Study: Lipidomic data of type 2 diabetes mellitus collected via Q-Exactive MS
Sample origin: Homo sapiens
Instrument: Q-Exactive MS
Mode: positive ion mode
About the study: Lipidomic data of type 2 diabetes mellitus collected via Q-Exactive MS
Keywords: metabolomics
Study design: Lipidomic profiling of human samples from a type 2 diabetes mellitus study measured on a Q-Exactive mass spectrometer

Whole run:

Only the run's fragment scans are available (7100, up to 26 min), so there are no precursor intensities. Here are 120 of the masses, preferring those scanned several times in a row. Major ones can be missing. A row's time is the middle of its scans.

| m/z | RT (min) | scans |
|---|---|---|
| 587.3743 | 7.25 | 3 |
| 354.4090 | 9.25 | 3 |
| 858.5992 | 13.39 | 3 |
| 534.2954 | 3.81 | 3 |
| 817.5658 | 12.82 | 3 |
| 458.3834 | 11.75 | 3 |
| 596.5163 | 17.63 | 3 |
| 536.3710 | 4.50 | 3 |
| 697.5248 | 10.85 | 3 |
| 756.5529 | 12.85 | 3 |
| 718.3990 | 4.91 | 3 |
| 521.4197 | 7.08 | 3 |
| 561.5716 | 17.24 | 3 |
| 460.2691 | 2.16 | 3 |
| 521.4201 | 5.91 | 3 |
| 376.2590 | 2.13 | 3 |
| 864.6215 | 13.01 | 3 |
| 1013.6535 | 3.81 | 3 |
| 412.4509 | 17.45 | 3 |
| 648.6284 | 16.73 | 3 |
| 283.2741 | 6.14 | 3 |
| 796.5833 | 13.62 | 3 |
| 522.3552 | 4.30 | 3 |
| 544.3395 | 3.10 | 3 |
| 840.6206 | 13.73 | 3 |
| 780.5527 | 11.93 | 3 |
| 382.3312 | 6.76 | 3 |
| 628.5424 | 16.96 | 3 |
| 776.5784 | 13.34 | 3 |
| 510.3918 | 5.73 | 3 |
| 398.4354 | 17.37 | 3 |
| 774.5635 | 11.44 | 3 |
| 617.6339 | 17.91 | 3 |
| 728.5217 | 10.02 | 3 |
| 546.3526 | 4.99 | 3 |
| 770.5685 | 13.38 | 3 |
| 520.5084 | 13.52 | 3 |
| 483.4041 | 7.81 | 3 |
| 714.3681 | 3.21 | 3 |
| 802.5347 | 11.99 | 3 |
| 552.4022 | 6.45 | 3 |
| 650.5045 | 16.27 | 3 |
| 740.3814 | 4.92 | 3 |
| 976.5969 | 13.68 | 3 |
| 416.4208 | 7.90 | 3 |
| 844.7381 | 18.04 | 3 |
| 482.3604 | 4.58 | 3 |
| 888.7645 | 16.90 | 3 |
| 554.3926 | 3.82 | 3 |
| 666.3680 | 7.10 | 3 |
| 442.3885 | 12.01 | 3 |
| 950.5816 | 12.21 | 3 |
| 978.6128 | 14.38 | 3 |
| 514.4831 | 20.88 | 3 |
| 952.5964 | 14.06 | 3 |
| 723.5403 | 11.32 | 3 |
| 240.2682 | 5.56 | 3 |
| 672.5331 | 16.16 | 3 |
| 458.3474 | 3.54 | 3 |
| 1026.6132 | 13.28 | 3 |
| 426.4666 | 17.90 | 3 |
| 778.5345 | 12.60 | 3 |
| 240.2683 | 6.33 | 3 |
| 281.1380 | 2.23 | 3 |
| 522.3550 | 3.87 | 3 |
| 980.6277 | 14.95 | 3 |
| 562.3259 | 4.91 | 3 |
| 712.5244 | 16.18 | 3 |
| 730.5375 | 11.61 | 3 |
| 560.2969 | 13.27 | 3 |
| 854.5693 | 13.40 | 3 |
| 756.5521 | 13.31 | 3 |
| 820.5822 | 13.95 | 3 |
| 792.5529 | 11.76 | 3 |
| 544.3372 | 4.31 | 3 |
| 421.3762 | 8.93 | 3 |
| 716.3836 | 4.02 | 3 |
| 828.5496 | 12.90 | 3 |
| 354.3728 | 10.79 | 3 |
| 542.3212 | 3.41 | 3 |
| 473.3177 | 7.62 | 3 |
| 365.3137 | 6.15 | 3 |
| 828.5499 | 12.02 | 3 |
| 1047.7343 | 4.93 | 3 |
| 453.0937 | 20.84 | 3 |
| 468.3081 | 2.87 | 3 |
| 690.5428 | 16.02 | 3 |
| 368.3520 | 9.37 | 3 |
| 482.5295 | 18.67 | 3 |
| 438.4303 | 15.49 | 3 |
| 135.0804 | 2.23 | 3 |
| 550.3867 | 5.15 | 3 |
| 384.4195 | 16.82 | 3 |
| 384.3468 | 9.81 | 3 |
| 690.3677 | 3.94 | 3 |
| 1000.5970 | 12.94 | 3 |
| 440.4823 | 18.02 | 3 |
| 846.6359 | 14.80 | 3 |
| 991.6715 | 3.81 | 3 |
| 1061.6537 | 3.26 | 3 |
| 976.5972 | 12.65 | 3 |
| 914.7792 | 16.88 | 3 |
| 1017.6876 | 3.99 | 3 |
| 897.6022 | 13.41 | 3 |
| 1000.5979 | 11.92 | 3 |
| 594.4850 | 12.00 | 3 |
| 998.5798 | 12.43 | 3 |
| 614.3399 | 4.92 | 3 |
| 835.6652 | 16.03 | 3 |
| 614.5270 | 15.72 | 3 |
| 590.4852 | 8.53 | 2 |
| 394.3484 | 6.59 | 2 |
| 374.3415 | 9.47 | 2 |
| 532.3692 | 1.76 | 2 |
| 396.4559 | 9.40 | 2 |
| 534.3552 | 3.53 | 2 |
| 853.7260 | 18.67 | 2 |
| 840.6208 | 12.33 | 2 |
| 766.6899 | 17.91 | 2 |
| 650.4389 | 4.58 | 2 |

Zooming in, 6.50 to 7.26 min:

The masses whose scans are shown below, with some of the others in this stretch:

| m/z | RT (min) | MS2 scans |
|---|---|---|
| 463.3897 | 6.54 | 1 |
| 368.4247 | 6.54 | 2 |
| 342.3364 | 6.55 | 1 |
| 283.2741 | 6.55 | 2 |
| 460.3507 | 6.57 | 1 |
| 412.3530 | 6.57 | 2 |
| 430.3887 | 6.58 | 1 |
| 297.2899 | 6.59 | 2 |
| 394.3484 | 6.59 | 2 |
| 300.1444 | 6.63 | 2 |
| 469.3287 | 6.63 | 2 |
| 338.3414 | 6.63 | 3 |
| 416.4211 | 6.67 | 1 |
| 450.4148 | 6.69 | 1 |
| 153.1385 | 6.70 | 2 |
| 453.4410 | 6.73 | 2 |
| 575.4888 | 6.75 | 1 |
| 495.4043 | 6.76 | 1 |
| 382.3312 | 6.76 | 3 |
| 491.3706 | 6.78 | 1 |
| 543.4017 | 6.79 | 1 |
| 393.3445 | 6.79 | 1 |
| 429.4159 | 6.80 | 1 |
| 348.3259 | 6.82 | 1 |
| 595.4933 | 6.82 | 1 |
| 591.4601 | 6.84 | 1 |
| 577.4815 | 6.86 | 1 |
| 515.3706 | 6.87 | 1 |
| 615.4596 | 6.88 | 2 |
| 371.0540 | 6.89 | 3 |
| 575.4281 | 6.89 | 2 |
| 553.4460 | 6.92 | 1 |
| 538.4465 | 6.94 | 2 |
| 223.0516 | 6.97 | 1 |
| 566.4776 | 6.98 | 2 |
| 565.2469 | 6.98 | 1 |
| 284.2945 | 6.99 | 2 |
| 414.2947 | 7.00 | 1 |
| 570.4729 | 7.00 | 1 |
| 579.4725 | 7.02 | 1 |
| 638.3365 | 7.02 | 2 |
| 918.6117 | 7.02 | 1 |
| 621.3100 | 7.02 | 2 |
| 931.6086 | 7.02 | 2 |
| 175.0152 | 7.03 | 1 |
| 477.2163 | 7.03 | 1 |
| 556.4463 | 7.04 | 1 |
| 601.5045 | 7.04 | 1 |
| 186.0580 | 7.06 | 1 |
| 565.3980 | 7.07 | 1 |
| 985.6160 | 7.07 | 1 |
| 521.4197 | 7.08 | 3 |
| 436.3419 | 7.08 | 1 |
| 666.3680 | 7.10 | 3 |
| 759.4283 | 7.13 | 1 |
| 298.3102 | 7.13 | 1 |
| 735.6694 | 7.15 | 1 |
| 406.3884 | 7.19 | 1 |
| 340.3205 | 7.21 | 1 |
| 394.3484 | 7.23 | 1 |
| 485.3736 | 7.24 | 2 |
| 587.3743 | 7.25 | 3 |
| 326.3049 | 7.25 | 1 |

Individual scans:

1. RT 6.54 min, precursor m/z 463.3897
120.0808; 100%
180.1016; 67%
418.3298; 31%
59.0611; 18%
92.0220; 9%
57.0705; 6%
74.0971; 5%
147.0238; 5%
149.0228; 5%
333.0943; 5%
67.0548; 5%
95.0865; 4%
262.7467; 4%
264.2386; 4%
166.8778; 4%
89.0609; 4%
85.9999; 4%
Low-mass fragments fit 120.0808 C8H10N+, 74.0971 C4H12N+, 57.0705 C4H9+. Commonly read as 120.0808 (phenylalanine immonium), though other structures fit.

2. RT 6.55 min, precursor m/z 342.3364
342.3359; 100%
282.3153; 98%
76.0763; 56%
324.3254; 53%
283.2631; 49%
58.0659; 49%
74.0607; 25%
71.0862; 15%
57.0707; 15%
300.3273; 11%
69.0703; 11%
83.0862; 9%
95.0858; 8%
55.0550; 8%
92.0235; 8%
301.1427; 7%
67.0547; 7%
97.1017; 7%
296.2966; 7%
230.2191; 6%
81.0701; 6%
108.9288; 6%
Composition C21H44NO2+; not identified further. Confidence 0.99.
Peak assignments: 55.0550 C4H7+; 57.0707 C4H9+; 58.0659 C3H8N+; 67.0547 C5H7+; 69.0703 C5H9+; 71.0862 C5H11+; 74.0607 C3H8NO+; 76.0763 C3H10NO+; 81.0701 C6H9+; 83.0862 C6H11+; 95.0858 C7H11+; 97.1017 C7H13+; 282.3153 C19H40N+ (C2H4O2 lost); 283.2631 C18H35O2+ (C3H9N lost); 296.2966 C19H38NO+ (C2H6O lost); 300.3273 C19H42NO+ (C2H2O lost); 342.3359 C21H44NO2+ precursor

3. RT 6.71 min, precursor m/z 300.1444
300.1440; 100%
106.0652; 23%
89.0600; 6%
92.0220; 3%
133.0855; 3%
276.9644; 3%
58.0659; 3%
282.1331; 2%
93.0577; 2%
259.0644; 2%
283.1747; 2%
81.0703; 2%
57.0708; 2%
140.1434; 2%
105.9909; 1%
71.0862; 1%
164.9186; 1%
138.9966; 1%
Tentative formulas, best first: C14H22NO6+ 0.76. If right, neutral C14H21NO6, [M+H]+. Under C14H22NO6+: assigned product ions: 140.1434 C9H18N+, 133.0855 C6H13O3+, 106.0652 C7H8N+, 89.0600 C4H9O2+, 81.0703 C6H9+, 71.0862 C5H11+, 58.0659 C3H8N+, 57.0708 C4H9+.

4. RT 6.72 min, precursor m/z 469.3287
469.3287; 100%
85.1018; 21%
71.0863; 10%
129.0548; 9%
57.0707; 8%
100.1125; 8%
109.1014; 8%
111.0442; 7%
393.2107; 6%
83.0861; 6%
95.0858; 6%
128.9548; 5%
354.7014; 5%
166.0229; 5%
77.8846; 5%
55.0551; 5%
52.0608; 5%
Low-mass fragments fit 129.0548 C6H9O3+, 111.0442 C6H7O2+, 109.1014 C8H13+, 100.1125 C6H14N+, 95.0858 C7H11+, 85.1018 C6H13+, 83.0861 C6H11+, 71.0863 C5H11+.

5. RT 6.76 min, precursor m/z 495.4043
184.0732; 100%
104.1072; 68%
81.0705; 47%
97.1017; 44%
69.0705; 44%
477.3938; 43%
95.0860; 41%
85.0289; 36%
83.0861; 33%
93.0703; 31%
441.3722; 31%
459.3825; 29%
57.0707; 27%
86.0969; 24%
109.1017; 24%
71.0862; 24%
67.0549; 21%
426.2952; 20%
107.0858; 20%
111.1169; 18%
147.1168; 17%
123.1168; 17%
Low-mass fragments fit 147.1168 C11H15+, 123.1168 C9H15+, 111.1169 C8H15+, 109.1017 C8H13+, 107.0858 C8H11+, 104.1072 C5H14NO+, 97.1017 C7H13+, 95.0860 C7H11+, 93.0703 C7H9+, 86.0969 C5H12N+, 85.0289 C4H5O2+, 83.0861 C6H11+, 81.0705 C6H9+, 71.0862 C5H11+, 69.0705 C5H9+, 67.0549 C5H7+. Commonly read as 104.1072 (choline), though other structures fit.

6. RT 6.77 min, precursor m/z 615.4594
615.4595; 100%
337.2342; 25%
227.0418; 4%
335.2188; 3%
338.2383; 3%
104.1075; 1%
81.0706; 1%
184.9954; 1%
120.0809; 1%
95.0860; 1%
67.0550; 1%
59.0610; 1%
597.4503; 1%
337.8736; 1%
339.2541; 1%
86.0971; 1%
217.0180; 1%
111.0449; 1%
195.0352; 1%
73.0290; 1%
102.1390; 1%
Tentative composition C36H64NaO6+.

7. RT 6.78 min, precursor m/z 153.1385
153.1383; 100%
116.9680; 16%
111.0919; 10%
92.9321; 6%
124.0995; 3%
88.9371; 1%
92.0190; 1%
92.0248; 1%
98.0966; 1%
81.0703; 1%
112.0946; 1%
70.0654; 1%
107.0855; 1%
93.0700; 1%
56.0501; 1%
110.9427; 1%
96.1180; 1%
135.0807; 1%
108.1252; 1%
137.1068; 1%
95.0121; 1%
Composition C9H17N2+; not identified further.

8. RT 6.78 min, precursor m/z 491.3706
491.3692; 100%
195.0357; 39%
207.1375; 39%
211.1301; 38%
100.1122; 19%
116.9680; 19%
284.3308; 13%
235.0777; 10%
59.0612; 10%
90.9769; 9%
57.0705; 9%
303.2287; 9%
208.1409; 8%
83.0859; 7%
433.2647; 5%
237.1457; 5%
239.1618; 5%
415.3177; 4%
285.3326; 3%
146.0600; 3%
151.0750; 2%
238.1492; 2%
Tentative composition C28H52NaO5+. Another ion of the same compound would help confirm this.

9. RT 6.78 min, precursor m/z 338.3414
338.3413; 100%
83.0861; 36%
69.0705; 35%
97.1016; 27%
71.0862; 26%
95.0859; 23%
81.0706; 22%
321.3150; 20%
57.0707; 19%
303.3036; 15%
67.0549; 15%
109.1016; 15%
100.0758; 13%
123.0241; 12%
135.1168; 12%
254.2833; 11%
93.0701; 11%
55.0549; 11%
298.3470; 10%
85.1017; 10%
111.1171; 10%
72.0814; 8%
A weak lead: FA 22:1 amide, C22H43NO, [M+H]+. Confidence 0.56.
Peak assignments: 55.0549 C4H7+; 57.0707 C4H9+; 67.0549 C5H7+; 69.0705 C5H9+; 71.0862 C5H11+; 72.0814 C4H10N+; 81.0706 C6H9+; 83.0861 C6H11+; 85.1017 C6H13+; 93.0701 C7H9+; 95.0859 C7H11+; 97.1016 C7H13+; 100.0758 C5H10NO+; 109.1016 C8H13+; 111.1171 C8H15+; 135.1168 C10H15+; 321.3150 C22H41O+ (NH3 lost); 338.3413 C22H44NO+ precursor

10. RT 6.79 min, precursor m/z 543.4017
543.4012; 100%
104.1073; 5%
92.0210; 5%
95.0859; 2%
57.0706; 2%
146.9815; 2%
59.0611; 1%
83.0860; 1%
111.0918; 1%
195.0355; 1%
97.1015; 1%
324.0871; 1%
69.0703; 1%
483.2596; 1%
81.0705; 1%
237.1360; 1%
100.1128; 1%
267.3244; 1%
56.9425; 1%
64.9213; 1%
Tentative composition C32H56NaO5+. Another ion of the same compound would help confirm this.

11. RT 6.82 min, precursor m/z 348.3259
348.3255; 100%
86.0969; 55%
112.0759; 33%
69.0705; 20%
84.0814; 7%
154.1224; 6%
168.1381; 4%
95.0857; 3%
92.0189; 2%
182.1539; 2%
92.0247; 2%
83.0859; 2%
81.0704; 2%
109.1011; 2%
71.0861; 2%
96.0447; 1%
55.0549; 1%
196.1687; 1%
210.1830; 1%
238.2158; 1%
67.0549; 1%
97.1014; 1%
Composition C23H42NO+; not identified further. Confidence 1.00. Likely class: Piperidines.
Peak assignments: 69.0705 C5H9+; 84.0814 C5H10N+; 86.0969 C5H12N+; 95.0857 C7H11+; 112.0759 C6H10NO+; 154.1224 C9H16NO+ (C14H26 lost); 168.1381 C10H18NO+ (C13H24 lost); 348.3255 C23H42NO+ precursor

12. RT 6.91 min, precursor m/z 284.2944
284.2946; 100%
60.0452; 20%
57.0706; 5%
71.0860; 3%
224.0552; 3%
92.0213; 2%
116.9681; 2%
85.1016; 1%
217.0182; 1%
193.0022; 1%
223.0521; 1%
Likely formula C18H37NO ([M+H]+, ion C18H38NO+). Confidence 0.99.
Peak assignments: 57.0706 C4H9+; 60.0452 C2H6NO+; 71.0860 C5H11+; 284.2946 C18H38NO+ precursor
Ranked candidates for C18H37NO [M+H]+: N-hexadecylacetamide, CCCCCCCCCCCCCCCCNC(C)=O: 24%; other: 76%

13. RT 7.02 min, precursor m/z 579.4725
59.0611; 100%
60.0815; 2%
Tentative composition C34H63N2O5+. Another ion of the same compound would help confirm this. Confidence 0.52.
Peak assignments: 59.0611 C2H7N2+

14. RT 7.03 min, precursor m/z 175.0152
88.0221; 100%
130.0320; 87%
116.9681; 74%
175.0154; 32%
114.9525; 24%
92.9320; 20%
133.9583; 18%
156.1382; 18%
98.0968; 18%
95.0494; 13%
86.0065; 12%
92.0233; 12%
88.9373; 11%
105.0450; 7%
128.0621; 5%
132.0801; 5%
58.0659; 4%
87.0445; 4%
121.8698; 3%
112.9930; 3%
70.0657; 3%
Neutral losses: HPO3 to 95.0494. Low-mass fragments fit 95.0494 C6H7O+.

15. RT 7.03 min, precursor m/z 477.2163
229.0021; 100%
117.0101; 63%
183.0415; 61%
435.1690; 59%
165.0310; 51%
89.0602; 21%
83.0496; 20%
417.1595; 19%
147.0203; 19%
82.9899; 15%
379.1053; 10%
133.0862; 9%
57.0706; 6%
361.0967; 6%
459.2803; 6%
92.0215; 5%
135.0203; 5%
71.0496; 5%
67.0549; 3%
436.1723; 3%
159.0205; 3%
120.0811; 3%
Low-mass fragments fit 133.0862 C6H13O3+, 89.0602 C4H9O2+, 83.0496 C5H7O+. Commonly read as 89.0602 (polyethylene glycol unit), though other structures fit.

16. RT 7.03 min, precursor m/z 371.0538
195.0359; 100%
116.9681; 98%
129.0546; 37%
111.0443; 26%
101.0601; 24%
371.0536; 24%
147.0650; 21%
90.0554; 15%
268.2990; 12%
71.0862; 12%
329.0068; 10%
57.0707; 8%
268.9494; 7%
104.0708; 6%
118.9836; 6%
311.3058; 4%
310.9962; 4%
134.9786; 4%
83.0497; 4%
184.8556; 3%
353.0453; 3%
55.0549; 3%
Likely metal adduct ion. Confidence 0.78.

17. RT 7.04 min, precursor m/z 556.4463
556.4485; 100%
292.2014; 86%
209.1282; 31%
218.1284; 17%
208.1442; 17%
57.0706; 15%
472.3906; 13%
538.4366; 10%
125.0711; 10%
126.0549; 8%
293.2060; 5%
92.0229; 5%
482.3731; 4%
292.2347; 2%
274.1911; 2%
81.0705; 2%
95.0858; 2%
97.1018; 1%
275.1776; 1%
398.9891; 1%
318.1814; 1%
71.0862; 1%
Tentative composition C34H58N3O3+. Another ion of the same compound would help confirm this. Confidence 0.80.
Peak assignments: 57.0706 C4H9+; 125.0711 C6H9N2O+; 126.0549 C6H8NO2+; 208.1442 C11H18N3O+; 209.1282 C11H17N2O2+; 218.1284 C12H16N3O+; 472.3906 C29H50N3O2+ (C5H8O lost); 538.4366 C34H56N3O2+ (H2O lost); 556.4485 C34H58N3O3+ precursor

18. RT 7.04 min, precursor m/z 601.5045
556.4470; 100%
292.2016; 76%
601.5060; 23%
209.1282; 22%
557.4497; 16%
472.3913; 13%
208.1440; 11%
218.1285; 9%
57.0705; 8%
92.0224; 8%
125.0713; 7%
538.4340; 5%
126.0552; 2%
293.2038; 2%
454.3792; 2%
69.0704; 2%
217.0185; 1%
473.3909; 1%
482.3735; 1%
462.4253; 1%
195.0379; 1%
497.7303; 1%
Low-mass fragments fit 125.0713 C6H9N2O+, 57.0705 C4H9+.

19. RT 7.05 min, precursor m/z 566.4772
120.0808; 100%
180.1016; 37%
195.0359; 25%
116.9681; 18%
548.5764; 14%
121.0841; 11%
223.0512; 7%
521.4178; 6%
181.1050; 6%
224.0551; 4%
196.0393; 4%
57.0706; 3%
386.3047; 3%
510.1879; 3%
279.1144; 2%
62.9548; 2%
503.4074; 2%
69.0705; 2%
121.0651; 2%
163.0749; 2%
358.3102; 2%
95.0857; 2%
Tentative composition C34H64NO5+. A better scan would help confirm this. Confidence 0.72.
Peak assignments: 180.1016 C10H14NO2+

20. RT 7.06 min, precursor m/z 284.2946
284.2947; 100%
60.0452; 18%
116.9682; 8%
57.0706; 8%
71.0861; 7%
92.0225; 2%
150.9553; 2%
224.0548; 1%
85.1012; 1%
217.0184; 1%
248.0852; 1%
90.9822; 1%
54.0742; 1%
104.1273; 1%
Likely formula C18H37NO ([M+H]+, ion C18H38NO+). Confidence 0.98.
Peak assignments: 57.0706 C4H9+; 60.0452 C2H6NO+; 71.0861 C5H11+; 85.1012 C6H13+ (C12H25NO lost); 284.2947 C18H38NO+ precursor
Ranked candidates for C18H37NO [M+H]+: N-hexadecylacetamide, CCCCCCCCCCCCCCCCNC(C)=O: 24%; other: 76%

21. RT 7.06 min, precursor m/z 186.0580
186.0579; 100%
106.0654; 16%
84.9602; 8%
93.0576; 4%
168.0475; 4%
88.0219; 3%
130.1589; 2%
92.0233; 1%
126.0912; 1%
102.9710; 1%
Tentative composition C8H12NO2S+. Confidence 0.62.
Peak assignments: 88.0219 C3H6NS+ (C5H6O2 lost); 93.0576 C6H7N+•; 106.0654 C7H8N+ (CH4O2S lost); 126.0912 C7H12NO+ (COS lost); 168.0475 C8H10NOS+ (H2O lost); 186.0579 C8H12NO2S+ precursor

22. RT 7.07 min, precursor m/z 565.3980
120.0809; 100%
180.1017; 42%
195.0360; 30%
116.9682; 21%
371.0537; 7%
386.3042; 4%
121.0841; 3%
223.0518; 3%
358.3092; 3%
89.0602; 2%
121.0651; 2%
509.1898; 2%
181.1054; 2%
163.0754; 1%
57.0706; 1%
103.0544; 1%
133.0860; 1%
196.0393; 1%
Likely formula C35H52N2O4 ([M+H]+, ion C35H53N2O4+). Confidence 0.97. Likely class: Carboxylic acids and derivatives.
Peak assignments: 120.0809 C8H10N+; 180.1017 C10H14NO2+
Ranked candidates for C35H52N2O4 [M+H]+: CCCCCCCCCCCCCCCC(=O)NC(Cc1ccccc1)C(=O)NC(Cc1ccccc1)C(=O)OC (in silico): 19%; other: 81%

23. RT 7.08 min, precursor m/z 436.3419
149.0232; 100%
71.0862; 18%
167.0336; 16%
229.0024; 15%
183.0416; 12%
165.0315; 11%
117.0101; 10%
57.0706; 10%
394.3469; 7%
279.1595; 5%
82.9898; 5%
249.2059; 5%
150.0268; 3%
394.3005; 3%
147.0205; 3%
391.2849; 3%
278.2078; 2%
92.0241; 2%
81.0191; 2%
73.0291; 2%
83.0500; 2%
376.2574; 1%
Likely formula C26H42O4 ([M+NH4]+, ion C26H46NO4+). Confidence 0.90. Likely class: Benzene and substituted derivatives.
Peak assignments: 57.0706 C4H9+; 71.0862 C5H11+; 149.0232 C8H5O3+; 167.0336 C8H7O4+; 249.2059 C13H29O4+ (C13H17N lost); 279.1595 C16H23O4+ (C10H23N lost)

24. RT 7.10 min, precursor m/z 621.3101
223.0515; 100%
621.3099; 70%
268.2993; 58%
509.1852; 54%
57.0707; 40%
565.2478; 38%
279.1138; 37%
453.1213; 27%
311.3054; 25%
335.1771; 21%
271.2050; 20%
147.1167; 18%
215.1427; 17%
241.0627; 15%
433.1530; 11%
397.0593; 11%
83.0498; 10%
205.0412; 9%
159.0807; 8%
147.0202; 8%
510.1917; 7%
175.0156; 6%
Likely formula C33H50O7P2 ([M+H]+, ion C33H51O7P2+). Confidence 0.97.
Peak assignments: 57.0707 C4H9+; 83.0498 C5H7O+; 147.0202 C5H8O3P+; 147.1167 C11H15+; 159.0807 C11H11O+; 175.0156 C6H8O4P+; 215.1427 C15H19O+; 223.0515 C11H12O3P+; 241.0627 C11H14O4P+; 279.1138 C8H25O6P2+; 335.1771 C19H28O3P+; 509.1852 C25H35O7P2+ (C8H16 lost); 565.2478 C29H43O7P2+ (C4H8 lost); 621.3099 C33H51O7P2+ precursor

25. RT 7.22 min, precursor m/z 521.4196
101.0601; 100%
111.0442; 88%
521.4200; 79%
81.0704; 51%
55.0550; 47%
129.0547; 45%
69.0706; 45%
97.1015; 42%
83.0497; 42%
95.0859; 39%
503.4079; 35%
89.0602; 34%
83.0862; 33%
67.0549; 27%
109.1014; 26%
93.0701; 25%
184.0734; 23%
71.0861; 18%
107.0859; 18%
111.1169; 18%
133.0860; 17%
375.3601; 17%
Low-mass fragments fit 133.0860 C6H13O3+, 129.0547 C6H9O3+, 111.1169 C8H15+, 111.0442 C6H7O2+, 109.1014 C8H13+, 107.0859 C8H11+, 101.0601 C5H9O2+, 97.1015 C7H13+, 95.0859 C7H11+, 93.0701 C7H9+, 89.0602 C4H9O2+, 83.0862 C6H11+, 83.0497 C5H7O+, 81.0704 C6H9+, 71.0861 C5H11+, 69.0706 C5H9+, 67.0549 C5H7+. Commonly read as 133.0860 (polyethylene glycol unit), 89.0602 (polyethylene glycol unit), though other structures fit.

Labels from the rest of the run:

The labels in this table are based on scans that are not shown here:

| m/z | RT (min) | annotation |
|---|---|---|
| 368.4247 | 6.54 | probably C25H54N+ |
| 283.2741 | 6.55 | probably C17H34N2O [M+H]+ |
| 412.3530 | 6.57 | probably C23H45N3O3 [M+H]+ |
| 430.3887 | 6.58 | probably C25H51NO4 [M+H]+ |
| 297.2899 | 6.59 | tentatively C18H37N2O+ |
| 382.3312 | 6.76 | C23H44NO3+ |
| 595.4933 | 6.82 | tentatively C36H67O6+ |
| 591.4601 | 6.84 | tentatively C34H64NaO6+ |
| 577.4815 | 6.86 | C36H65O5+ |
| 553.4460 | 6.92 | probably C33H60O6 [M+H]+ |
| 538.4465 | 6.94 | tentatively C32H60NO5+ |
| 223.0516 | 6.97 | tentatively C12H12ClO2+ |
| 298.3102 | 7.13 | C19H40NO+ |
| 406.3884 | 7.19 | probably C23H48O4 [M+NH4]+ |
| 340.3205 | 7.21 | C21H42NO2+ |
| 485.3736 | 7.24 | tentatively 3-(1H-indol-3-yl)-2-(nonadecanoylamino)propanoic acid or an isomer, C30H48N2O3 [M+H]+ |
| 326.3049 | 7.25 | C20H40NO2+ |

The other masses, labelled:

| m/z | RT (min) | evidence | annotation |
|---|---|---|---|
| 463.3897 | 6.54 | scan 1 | not assigned |
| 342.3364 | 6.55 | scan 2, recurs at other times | C21H44NO2+ (perhaps background, or a peak's tail) |
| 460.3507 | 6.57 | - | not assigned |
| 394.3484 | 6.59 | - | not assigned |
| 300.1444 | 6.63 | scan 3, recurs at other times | not assigned (perhaps background, or a peak's tail) |
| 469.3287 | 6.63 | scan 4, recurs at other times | not assigned (perhaps background, or a peak's tail) |
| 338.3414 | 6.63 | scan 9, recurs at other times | tentatively FA 22:1 amide, C22H43NO [M+H]+, usually a lab contaminant (perhaps background, or a peak's tail) |
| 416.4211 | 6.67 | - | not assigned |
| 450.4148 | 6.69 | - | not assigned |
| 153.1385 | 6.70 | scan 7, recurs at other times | probably C9H17N2+ (perhaps background, or a peak's tail) |
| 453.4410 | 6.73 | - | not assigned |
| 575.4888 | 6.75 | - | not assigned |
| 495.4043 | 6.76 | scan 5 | not assigned |
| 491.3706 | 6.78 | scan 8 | tentatively C28H52NaO5+ |
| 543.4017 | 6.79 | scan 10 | tentatively C32H56NaO5+ |
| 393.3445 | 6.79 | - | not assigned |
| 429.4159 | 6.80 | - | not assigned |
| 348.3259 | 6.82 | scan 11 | C23H42NO+ |
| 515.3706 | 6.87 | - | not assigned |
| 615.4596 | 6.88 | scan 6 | tentatively C36H64NaO6+ |
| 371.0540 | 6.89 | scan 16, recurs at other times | probably a metal adduct ion (perhaps background, or a peak's tail) |
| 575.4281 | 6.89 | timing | probably [M+Na]+ of the molecule that gives 553.4460 (C33H60O6) |
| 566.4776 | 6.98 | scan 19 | tentatively C34H64NO5+ |
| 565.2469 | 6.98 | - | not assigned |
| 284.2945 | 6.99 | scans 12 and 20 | probably C18H37NO [M+H]+ |
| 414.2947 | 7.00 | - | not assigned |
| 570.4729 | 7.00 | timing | probably [M+NH4]+ of the molecule that gives 553.4460 (C33H60O6) |
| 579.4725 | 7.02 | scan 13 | tentatively C34H63N2O5+ |
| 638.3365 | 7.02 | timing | probably [M+NH4]+ of the molecule that gives 621.3100 (C33H50O7P2) |
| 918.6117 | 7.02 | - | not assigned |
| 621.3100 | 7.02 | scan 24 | probably C33H50O7P2 [M+H]+ |
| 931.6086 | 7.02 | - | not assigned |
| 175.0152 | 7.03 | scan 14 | not assigned |
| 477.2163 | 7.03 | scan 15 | not assigned |
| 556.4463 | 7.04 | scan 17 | tentatively C34H58N3O3+ |
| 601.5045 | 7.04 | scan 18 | not assigned |
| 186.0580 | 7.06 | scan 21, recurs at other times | tentatively C8H12NO2S+ (perhaps background, or a peak's tail) |
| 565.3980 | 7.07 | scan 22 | probably C35H52N2O4 [M+H]+ |
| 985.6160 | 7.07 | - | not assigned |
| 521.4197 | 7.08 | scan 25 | not assigned |
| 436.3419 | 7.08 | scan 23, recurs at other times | probably C26H42O4 [M+NH4]+ (perhaps background, or a peak's tail) |
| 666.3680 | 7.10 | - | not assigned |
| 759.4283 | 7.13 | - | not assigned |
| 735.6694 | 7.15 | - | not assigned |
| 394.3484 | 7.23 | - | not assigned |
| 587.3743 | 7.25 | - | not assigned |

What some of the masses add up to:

- At 6.92 min, 3 masses probably come from one molecule, C33H60O6: 553.4460 [M+H]+, 575.4281 [M+Na]+ and 570.4729 [M+NH4]+.
- At 7.02 min, 2 masses probably come from one molecule, C33H50O7P2: 621.3100 [M+H]+ and 638.3365 [M+NH4]+.